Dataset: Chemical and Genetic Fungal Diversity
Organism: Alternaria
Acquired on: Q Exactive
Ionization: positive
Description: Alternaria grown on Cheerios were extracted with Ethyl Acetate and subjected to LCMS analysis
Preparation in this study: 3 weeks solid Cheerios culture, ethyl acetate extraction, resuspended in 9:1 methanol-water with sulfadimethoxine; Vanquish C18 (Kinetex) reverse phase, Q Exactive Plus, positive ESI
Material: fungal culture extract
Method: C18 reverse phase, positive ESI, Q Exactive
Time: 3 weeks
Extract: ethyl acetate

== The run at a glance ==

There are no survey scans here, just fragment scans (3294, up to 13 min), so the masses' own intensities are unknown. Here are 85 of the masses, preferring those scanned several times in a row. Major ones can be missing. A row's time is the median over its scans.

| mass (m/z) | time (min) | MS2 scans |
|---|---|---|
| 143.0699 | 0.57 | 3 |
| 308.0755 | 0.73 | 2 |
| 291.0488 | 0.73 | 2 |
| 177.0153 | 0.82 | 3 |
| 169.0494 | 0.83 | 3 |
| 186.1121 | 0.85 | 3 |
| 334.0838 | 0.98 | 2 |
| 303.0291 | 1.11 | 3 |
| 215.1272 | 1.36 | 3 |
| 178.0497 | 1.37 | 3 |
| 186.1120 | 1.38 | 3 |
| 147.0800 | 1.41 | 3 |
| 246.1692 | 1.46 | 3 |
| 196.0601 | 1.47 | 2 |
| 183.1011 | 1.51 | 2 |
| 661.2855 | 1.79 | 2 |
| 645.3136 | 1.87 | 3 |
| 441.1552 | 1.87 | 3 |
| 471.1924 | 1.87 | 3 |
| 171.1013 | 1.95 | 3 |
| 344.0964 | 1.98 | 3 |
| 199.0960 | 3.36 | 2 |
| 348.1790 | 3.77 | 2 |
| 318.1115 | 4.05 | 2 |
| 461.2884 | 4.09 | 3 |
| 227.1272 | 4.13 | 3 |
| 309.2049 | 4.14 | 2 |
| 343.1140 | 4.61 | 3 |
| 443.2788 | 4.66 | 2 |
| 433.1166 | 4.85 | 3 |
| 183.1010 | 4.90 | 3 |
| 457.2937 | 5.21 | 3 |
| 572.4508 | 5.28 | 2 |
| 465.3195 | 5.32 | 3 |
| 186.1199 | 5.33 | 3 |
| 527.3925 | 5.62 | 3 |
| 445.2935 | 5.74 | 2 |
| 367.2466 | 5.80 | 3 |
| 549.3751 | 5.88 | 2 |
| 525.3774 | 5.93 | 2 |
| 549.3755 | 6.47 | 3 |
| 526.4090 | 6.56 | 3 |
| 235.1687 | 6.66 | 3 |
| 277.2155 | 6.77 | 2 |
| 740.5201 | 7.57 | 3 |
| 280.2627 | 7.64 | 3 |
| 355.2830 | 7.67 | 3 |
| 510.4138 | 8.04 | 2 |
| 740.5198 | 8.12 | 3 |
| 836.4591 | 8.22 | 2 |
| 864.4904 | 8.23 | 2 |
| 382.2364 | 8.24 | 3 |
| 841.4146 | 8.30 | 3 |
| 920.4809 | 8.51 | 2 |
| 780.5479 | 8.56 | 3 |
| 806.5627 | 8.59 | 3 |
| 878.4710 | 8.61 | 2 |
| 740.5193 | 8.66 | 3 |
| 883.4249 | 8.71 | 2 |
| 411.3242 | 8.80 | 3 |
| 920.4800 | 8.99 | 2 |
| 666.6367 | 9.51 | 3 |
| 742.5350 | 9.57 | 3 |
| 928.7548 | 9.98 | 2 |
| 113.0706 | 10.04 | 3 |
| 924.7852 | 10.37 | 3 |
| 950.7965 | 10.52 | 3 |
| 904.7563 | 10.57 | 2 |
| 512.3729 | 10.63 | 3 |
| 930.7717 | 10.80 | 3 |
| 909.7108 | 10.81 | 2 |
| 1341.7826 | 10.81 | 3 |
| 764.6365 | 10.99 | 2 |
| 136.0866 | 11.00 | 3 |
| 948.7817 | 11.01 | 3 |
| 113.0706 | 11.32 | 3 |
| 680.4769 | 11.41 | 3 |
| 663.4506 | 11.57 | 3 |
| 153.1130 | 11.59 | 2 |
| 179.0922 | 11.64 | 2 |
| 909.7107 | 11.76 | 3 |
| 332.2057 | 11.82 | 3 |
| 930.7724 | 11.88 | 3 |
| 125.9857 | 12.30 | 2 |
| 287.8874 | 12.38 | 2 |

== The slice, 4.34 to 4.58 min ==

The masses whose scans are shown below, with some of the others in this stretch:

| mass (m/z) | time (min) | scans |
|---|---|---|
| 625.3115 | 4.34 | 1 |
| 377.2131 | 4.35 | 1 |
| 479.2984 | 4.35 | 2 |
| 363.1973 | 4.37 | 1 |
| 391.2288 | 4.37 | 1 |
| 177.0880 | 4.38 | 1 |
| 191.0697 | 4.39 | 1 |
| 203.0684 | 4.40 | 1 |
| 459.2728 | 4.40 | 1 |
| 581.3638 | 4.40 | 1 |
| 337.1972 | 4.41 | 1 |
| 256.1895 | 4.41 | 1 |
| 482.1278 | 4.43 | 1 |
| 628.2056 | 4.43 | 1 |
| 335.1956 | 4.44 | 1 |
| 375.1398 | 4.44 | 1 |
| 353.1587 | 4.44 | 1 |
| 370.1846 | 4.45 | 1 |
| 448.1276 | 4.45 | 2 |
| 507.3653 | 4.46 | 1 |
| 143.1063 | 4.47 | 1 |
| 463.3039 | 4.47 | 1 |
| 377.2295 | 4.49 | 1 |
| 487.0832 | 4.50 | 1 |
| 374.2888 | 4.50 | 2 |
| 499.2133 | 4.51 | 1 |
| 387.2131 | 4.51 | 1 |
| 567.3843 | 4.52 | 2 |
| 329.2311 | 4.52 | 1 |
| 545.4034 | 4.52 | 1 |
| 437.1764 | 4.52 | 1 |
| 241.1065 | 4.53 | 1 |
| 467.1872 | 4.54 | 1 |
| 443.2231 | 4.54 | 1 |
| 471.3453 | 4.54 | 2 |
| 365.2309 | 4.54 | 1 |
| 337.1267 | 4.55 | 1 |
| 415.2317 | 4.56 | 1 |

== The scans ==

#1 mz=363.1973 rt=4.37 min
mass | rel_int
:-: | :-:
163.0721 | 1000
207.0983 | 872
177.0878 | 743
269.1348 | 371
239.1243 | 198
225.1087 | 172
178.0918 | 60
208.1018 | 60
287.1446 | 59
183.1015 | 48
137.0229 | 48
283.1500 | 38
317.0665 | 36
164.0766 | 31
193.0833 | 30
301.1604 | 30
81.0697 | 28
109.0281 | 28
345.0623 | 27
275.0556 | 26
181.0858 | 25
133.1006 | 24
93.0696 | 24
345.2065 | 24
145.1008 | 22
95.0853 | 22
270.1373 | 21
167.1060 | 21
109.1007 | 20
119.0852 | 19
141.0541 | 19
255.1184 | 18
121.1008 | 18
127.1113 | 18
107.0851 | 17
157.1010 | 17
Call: Likely formula C13H26N6O6 ([M+H]+, ion C13H27N6O6+). Estimated probability 0.93.
Peak formulas, by exact mass:
  m/z 137.0229 C7H5O3+
  m/z 163.0721 C6H7N6+
  m/z 177.0878 C7H9N6+
  m/z 269.1348 C10H17N6O3+
  m/z 287.1446 C10H19N6O4+ loss of C3H8O2
Chance of each structure for C13H26N6O6 [M+H]+:
  46% COCN(CO)c1nc(N(CO)COC)nc(N(COC)COC)n1
  23% COCN(COC)c1nc(N(CO)CO)nc(N(COC)COC)n1
  31% something else

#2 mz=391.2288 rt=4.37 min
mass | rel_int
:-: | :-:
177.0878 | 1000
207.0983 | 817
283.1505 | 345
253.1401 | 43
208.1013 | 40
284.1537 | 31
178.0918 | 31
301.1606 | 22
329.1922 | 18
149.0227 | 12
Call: [M+H]+ of Hexa(methoxymethyl)melamine (C15H30N6O6); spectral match. COCN(COC)c1nc(N(COC)COC)nc(N(COC)COC)n1.
Peak formulas, by exact mass:
  m/z 177.0878 C7H9N6+
  m/z 207.0983 C8H11N6O+
  m/z 301.1606 C11H21N6O4+ loss of C4H10O2
  m/z 329.1922 C13H25N6O4+ loss of C2H6O2

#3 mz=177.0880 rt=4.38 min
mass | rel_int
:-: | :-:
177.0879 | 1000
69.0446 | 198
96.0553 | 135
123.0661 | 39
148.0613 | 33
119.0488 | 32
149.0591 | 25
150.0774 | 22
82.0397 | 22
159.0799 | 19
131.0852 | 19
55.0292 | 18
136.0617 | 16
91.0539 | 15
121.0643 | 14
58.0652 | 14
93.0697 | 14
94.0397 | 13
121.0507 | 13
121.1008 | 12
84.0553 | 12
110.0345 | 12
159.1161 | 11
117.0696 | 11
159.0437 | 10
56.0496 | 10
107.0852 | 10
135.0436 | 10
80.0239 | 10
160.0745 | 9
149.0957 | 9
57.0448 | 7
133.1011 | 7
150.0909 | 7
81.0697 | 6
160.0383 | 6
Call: Best ion formula, uncertain: C7H9N6+. Estimated probability 0.81.
Peak formulas, by exact mass:
  m/z 55.0292 C2H3N2+
  m/z 56.0496 C3H6N+
  m/z 69.0446 C3H5N2+
  m/z 80.0239 C3H2N3+ loss of C4H7N3
  m/z 82.0397 C3H4N3+ loss of C4H5N3
  m/z 84.0553 C3H6N3+ loss of C4H3N3
  m/z 94.0397 C4H4N3+ loss of C3H5N3
  m/z 96.0553 C4H6N3+ loss of C3H3N3
  m/z 121.0507 C5H5N4+ loss of C2H4N2
  m/z 123.0661 C5H7N4+ loss of C2H2N2
  m/z 136.0617 C5H6N5+ loss of C2H3N
  m/z 148.0613 C6H6N5+ loss of CH3N
  m/z 150.0774 C6H8N5+ loss of HCN
  m/z 177.0879 precursor

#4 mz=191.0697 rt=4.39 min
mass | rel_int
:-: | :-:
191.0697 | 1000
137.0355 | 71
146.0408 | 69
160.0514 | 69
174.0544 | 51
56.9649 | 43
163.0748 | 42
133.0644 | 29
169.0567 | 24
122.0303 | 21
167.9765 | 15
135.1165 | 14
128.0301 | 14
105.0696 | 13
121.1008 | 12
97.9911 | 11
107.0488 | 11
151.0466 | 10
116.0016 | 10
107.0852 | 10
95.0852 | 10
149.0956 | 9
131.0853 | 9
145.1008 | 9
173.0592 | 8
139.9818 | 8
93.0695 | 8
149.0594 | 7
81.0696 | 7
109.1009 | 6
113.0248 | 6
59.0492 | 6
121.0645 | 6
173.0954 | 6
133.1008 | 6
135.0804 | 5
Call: Best ion formula, uncertain: C11H11O3+. Possibly formed in the source.

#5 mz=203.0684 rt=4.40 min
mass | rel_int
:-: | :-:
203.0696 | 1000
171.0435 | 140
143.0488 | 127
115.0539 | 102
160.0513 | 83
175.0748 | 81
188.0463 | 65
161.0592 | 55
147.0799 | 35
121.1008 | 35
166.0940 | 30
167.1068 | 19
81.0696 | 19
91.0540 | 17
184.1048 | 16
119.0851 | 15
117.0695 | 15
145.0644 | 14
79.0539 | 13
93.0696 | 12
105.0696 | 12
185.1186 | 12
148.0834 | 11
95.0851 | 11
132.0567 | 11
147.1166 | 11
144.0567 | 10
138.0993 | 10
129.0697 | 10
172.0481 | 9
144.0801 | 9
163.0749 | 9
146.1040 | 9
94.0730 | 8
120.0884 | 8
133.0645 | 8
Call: Neutral losses: CO to 175.0748, CH4O to 171.0435, C2H2O to 161.0592, C2H4O2 to 143.0488. Low-mass fragments fit 129.0697 C10H9+, 119.0851 C9H11+, 117.0695 C9H9+, 115.0539 C9H7+, 105.0696 C8H9+, 95.0851 C7H11+, 93.0696 C7H9+, 91.0540 C7H7+, 81.0696 C6H9+, 79.0539 C6H7+.

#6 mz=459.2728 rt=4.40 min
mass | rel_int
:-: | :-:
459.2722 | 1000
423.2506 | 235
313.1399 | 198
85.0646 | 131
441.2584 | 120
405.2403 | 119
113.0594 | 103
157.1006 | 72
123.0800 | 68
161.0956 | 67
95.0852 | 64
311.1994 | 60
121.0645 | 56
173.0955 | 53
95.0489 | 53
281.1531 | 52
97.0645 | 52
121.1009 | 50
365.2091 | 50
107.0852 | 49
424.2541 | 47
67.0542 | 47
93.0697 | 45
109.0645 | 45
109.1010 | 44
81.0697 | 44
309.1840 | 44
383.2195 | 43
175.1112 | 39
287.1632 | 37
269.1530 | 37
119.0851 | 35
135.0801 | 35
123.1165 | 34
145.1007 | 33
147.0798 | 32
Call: The ion is C27H39O6+. Estimated probability 1.00.
Peak formulas, by exact mass:
  m/z 67.0542 C5H7+
  m/z 81.0697 C6H9+
  m/z 85.0646 C5H9O+
  m/z 93.0697 C7H9+
  m/z 95.0489 C6H7O+
  m/z 95.0852 C7H11+
  m/z 97.0645 C6H9O+
  m/z 107.0852 C8H11+
  m/z 109.0645 C7H9O+
  m/z 109.1010 C8H13+
  m/z 113.0594 C6H9O2+
  m/z 119.0851 C9H11+
  m/z 121.0645 C8H9O+
  m/z 123.0800 C8H11O+
  m/z 123.1165 C9H15+
  m/z 135.0801 C9H11O+
  m/z 145.1007 C11H13+
  m/z 147.0798 C10H11O+
  m/z 157.1006 C12H13+
  m/z 161.0956 C11H13O+
  m/z 173.0955 C12H13O+
  m/z 175.1112 C12H15O+
  m/z 269.1530 C18H21O2+
  m/z 281.1531 C19H21O2+
  m/z 287.1632 C18H23O3+
  m/z 309.1840 C21H25O2+
  m/z 311.1994 C21H27O2+
  m/z 365.2091 C24H29O3+
  m/z 383.2195 C24H31O4+ loss of C3H8O2
  m/z 405.2403 C27H33O3+ loss of 3 H2O
  m/z 423.2506 C27H35O4+ loss of 2 H2O
  m/z 459.2722 precursor

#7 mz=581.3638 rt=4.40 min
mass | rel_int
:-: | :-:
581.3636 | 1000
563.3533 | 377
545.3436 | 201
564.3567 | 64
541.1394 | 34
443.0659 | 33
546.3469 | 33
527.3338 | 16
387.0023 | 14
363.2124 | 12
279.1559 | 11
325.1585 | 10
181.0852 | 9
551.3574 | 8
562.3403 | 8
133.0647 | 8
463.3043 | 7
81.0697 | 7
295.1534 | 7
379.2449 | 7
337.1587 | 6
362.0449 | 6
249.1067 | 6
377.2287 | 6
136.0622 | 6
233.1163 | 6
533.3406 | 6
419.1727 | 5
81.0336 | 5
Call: Likely formula C30H54O9 ([M+Na]+, ion C30H54NaO9+). Estimated probability 0.91.
Peak formulas, by exact mass:
  m/z 563.3533 C30H52NaO8+ loss of H2O
  m/z 581.3636 precursor

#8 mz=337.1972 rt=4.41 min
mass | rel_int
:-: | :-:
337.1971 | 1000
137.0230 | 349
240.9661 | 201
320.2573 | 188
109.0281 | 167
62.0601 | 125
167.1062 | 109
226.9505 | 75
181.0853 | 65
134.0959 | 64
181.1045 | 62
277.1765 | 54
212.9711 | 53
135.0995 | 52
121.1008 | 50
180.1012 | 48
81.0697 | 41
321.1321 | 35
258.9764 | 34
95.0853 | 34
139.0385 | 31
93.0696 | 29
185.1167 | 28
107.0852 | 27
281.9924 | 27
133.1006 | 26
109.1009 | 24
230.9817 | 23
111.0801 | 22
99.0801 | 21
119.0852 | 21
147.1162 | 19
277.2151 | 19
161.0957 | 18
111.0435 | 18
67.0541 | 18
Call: [M+H]+ of C15H24N6O3, probably C1CN(c2nc(N3CCOCC3)nc(N3CCOCC3)n2)CCO1. This scan alone may not settle the call. Estimated probability 0.72.
Peak formulas, by exact mass:
  m/z 62.0601 C2H8NO+
  m/z 67.0541 C5H7+
  m/z 81.0697 C6H9+
  m/z 93.0696 C7H9+
  m/z 95.0853 C7H11+
  m/z 99.0801 C6H11O+
  m/z 107.0852 C8H11+
  m/z 109.0281 C6H5O2+
  m/z 109.1009 C8H13+
  m/z 111.0435 C6H7O2+
  m/z 111.0801 C7H11O+
  m/z 119.0852 C9H11+
  m/z 133.1006 C10H13+
  m/z 134.0959 C9H12N+
  m/z 137.0230 C7H5O3+
  m/z 139.0385 C7H7O3+
  m/z 147.1162 C11H15+
  m/z 161.0957 C11H13O+
  m/z 167.1062 C10H15O2+
  m/z 180.1012 C10H14NO2+
  m/z 181.0853 C10H13O3+
  m/z 185.1167 C10H17O3+
  m/z 277.1765 C13H21N6O+ loss of C2H4O2
  m/z 337.1971 precursor
Chance of each structure for C15H24N6O3 [M+H]+:
  72% C1CN(c2nc(N3CCOCC3)nc(N3CCOCC3)n2)CCO1
  28% something else

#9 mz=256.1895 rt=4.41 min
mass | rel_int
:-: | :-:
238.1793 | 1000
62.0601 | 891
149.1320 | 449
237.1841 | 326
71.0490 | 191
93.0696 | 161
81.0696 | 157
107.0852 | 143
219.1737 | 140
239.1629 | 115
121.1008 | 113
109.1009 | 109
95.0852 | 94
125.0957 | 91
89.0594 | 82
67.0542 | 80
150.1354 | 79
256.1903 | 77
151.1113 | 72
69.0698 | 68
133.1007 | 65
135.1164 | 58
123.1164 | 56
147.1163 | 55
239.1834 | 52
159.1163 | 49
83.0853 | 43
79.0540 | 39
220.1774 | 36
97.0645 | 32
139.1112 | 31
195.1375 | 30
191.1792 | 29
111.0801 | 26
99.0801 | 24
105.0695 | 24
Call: Best ion formula, uncertain: C14H26NO3+. Estimated probability 0.78.
Peak formulas, by exact mass:
  m/z 62.0601 C2H8NO+
  m/z 67.0542 C5H7+
  m/z 69.0698 C5H9+
  m/z 71.0490 C4H7O+
  m/z 81.0696 C6H9+
  m/z 83.0853 C6H11+
  m/z 93.0696 C7H9+
  m/z 95.0852 C7H11+
  m/z 107.0852 C8H11+
  m/z 109.1009 C8H13+
  m/z 123.1164 C9H15+
  m/z 125.0957 C8H13O+
  m/z 133.1007 C10H13+
  m/z 135.1164 C10H15+
  m/z 147.1163 C11H15+
  m/z 149.1320 C11H17+
  m/z 151.1113 C10H15O+
  m/z 159.1163 C12H15+
  m/z 238.1793 C14H24NO2+ loss of H2O
  m/z 239.1629 C14H23O3+ loss of NH3
  m/z 256.1903 precursor

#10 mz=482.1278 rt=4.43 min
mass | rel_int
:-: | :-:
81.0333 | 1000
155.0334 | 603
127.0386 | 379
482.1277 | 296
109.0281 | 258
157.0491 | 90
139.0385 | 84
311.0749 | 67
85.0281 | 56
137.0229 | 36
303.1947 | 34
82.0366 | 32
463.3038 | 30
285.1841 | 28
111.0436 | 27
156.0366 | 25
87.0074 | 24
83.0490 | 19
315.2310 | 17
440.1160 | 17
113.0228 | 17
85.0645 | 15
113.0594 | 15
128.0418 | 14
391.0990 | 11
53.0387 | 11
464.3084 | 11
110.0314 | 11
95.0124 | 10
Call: Best ion formula, uncertain: C21H24NO12+. Estimated probability 0.53.
Peak formulas, by exact mass:
  m/z 81.0333 C5H5O+
  m/z 85.0281 C4H5O2+
  m/z 109.0281 C6H5O2+
  m/z 127.0386 C6H7O3+
  m/z 139.0385 C7H7O3+
  m/z 155.0334 C7H7O4+
  m/z 157.0491 C7H9O4+
  m/z 311.0749 C14H15O8+
  m/z 482.1277 precursor
Chance of each structure for C21H20O12 [M+NH4]+:
  10% O=C(OC1CC(O)(C(=O)O)CC(OC(=O)c2ccc(O)c(O)c2)C1O)c1ccc(O)c(O)c1
  6% O=C(OC1CC(O)(C(=O)O)CC(O)C1OC(=O)c1ccc(O)c(O)c1)c1ccc(O)c(O)c1
  84% something else

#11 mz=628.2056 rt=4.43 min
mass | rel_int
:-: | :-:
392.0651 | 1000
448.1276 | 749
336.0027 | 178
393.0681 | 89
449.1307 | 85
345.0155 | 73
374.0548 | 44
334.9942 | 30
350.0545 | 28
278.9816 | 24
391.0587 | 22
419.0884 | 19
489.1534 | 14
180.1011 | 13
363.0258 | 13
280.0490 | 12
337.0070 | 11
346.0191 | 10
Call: Not annotated.

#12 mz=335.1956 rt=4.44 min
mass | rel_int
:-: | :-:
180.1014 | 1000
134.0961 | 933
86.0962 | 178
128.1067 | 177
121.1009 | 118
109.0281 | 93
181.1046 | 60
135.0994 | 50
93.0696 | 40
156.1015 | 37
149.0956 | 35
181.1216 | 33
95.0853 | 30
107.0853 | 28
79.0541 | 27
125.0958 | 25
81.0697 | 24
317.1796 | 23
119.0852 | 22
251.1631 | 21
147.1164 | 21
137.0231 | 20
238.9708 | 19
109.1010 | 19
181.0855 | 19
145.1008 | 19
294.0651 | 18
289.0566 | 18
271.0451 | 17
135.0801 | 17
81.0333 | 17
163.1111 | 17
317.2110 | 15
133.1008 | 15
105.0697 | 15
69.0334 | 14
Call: Likely formula C18H26N2O4 ([M+H]+, ion C18H27N2O4+). Estimated probability 0.97.
Peak formulas, by exact mass:
  m/z 86.0962 C5H12N+
  m/z 93.0696 C7H9+
  m/z 109.0281 C6H5O2+
  m/z 128.1067 C7H14NO+
  m/z 134.0961 C9H12N+
  m/z 180.1014 C10H14NO2+
Chance of each structure for C18H26N2O4 [M+H]+:
  24% Simplicilliumtide H, CCC(C)C(NC(C)=O)C(=O)N(C)C(Cc1ccccc1)C(=O)O
  6% CC(=O)NC(CC(C)C)C(=O)N(C)C(Cc1ccccc1)C(=O)O (in silico)
  70% something else

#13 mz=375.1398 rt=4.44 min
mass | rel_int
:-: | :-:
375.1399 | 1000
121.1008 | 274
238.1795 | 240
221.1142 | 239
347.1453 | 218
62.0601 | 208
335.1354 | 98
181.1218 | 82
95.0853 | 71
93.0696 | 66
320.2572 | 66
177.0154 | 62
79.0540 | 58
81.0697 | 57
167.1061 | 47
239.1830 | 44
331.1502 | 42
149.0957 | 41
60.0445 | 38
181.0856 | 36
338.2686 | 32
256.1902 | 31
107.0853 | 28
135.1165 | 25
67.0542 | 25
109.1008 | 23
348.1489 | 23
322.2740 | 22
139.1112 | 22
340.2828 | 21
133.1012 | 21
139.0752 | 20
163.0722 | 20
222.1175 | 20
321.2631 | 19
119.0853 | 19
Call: Neutral losses: CO to 347.1453, CO2 to 331.1502. Low-mass fragments fit 149.0957 C10H13O+, 139.1112 C9H15O+, 139.0752 C8H11O2+, 135.1165 C10H15+, 133.1012 C10H13+, 119.0853 C9H11+, 109.1008 C8H13+, 107.0853 C8H11+, 95.0853 C7H11+, 93.0696 C7H9+, 81.0697 C6H9+, 79.0540 C6H7+, 67.0542 C5H7+, 62.0601 C2H8NO+, 60.0445 C2H6NO+.

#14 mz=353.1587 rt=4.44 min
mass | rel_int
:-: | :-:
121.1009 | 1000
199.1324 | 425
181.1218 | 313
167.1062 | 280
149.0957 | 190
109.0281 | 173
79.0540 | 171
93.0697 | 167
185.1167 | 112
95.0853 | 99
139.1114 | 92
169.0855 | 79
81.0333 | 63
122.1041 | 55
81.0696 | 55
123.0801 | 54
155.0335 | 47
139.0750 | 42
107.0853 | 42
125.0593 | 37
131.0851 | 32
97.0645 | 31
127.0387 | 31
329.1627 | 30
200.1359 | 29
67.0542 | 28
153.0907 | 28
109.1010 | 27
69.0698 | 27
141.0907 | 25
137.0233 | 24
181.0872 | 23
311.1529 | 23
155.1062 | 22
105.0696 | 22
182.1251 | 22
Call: Best ion formula, uncertain: C18H25O7+. Estimated probability 0.59.
Peak formulas, by exact mass:
  m/z 79.0540 C6H7+
  m/z 81.0333 C5H5O+
  m/z 81.0696 C6H9+
  m/z 93.0697 C7H9+
  m/z 95.0853 C7H11+
  m/z 107.0853 C8H11+
  m/z 109.0281 C6H5O2+
  m/z 123.0801 C8H11O+
  m/z 139.0750 C8H11O2+
  m/z 139.1114 C9H15O+
  m/z 149.0957 C10H13O+
  m/z 155.0335 C7H7O4+
  m/z 167.1062 C10H15O2+
  m/z 169.0855 C9H13O3+
  m/z 181.1218 C11H17O2+
  m/z 185.1167 C10H17O3+
  m/z 199.1324 C11H19O3+

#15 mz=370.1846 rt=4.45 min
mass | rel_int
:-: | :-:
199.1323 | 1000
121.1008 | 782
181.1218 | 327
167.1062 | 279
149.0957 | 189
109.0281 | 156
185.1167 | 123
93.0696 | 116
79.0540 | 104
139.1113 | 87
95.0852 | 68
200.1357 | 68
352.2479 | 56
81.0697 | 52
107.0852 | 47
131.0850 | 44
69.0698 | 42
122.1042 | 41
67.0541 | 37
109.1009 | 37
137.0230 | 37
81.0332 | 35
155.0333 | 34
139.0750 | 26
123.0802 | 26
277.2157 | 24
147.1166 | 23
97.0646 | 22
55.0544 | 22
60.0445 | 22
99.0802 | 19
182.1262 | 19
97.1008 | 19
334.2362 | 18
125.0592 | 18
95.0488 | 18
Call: Likely formula C18H24O7 ([M+NH4]+, ion C18H28NO7+). Estimated probability 0.96.
Peak formulas, by exact mass:
  m/z 69.0698 C5H9+
  m/z 79.0540 C6H7+
  m/z 81.0697 C6H9+
  m/z 93.0696 C7H9+
  m/z 95.0852 C7H11+
  m/z 107.0852 C8H11+
  m/z 109.0281 C6H5O2+
  m/z 131.0850 C10H11+
  m/z 139.1113 C9H15O+
  m/z 149.0957 C10H13O+
  m/z 167.1062 C10H15O2+
  m/z 181.1218 C11H17O2+
  m/z 185.1167 C10H17O3+
  m/z 199.1323 C11H19O3+

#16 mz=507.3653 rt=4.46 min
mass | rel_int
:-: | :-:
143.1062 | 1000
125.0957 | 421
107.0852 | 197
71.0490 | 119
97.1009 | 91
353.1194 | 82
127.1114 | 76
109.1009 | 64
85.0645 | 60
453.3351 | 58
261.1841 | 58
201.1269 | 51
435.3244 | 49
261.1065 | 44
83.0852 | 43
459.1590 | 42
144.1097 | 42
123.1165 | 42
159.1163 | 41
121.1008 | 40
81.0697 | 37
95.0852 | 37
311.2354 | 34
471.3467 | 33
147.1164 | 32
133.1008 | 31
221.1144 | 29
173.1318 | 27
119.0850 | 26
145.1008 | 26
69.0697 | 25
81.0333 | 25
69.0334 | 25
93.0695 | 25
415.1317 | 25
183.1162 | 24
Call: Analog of Cycloastragenol (CC(C)(O)C1CCC(C)(C2C(O)CC3(C)C4CC(O)C5C(C)(C)C(O)CCC56CC46CCC23C)O1); mass difference +15.9949, +O. That gives C30H50O6 ([M+H]+). Reads as an extra oxygen (hydroxylated or oxidized form). Treat the relationship as a lead only.
Peak formulas, by exact mass:
  m/z 71.0490 C4H7O+
  m/z 81.0697 C6H9+
  m/z 83.0852 C6H11+
  m/z 85.0645 C5H9O+
  m/z 93.0695 C7H9+
  m/z 95.0852 C7H11+
  m/z 97.1009 C7H13+
  m/z 107.0852 C8H11+
  m/z 109.1009 C8H13+
  m/z 119.0850 C9H11+
  m/z 123.1165 C9H15+
  m/z 125.0957 C8H13O+
  m/z 127.1114 C8H15O+
  m/z 133.1008 C10H13+
  m/z 143.1062 C8H15O2+
  m/z 145.1008 C11H13+
  m/z 147.1164 C11H15+
  m/z 159.1163 C12H15+
  m/z 201.1269 C14H17O+
  m/z 435.3244 C30H43O2+
  m/z 453.3351 C30H45O3+ loss of 3 H2O

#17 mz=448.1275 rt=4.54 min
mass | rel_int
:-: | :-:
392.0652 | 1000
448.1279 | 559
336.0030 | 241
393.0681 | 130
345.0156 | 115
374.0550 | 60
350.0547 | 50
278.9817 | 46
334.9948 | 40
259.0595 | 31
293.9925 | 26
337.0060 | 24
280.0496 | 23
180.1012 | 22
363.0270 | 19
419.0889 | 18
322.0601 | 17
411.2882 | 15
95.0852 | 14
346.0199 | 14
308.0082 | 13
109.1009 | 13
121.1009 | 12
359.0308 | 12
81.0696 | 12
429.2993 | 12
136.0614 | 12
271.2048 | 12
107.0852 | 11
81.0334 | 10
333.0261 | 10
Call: Likely metal adduct ion. Estimated probability 0.50.

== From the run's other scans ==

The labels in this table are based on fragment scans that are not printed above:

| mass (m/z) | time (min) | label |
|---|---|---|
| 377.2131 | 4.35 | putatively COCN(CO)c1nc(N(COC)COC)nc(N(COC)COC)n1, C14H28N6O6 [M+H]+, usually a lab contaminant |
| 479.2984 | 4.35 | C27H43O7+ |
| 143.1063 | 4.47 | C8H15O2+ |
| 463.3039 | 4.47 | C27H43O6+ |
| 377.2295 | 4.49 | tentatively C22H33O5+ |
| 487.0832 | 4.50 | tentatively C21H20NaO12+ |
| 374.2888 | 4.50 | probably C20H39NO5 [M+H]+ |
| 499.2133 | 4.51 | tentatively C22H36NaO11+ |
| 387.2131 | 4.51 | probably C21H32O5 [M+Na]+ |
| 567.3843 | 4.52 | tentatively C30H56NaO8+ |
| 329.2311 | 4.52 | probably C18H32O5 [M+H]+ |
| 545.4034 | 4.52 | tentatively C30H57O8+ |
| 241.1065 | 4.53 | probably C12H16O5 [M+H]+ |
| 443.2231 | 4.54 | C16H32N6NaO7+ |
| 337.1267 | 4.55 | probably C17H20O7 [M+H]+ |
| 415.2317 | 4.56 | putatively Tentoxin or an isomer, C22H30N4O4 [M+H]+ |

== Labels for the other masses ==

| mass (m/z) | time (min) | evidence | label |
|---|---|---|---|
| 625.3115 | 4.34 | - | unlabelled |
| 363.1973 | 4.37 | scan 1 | probably C13H26N6O6 [M+H]+ |
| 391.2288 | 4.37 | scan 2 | putatively Hexa(methoxymethyl)melamine, C15H30N6O6 [M+H]+, usually a lab contaminant |
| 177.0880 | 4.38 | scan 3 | tentatively C7H9N6+ |
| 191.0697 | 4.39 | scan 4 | tentatively C11H11O3+ |
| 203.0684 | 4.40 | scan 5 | unlabelled |
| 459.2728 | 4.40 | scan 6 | C27H39O6+ |
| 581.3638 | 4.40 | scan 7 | probably C30H54O9 [M+Na]+ |
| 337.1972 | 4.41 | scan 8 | likely C1CN(c2nc(N3CCOCC3)nc(N3CCOCC3)n2)CCO1, C15H24N6O3 [M+H]+, usually a lab contaminant |
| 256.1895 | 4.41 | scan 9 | tentatively C14H26NO3+ |
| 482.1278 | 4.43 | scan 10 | tentatively C21H24NO12+ |
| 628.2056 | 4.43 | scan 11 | unlabelled |
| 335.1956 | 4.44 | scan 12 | probably C18H26N2O4 [M+H]+ |
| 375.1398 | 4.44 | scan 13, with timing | probably [M+Na]+ of the molecule that gives 370.1846 (C18H24O7) |
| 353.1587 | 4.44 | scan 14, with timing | probably [M+H]+ of the molecule that gives 370.1846 (C18H24O7) |
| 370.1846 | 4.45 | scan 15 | probably C18H24O7 [M+NH4]+ |
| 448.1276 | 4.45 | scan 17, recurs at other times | probably a metal adduct ion (perhaps background, or a peak's tail) |
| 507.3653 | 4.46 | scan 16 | probably C30H50O6 [M+H]+ |
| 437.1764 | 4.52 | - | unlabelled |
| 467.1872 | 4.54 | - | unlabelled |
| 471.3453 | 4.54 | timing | probably [M+H-2H2O]+ of the molecule that gives 507.3653 (C30H50O6) |
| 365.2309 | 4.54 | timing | probably [M+H]+ of the molecule that gives 387.2131 (C21H32O5) |

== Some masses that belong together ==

- At 4.45 min, 3 masses probably come from one molecule, C18H24O7: 370.1846 [M+NH4]+, 353.1587 [M+H]+ and 375.1398 [M+Na]+.
- At 4.46 min, 2 masses probably come from one molecule, C30H50O6: 507.3653 [M+H]+ and 471.3453 [M+H-2H2O]+.
- At 4.51 min, 2 masses probably come from one molecule, C21H32O5: 387.2131 [M+Na]+ and 365.2309 [M+H]+.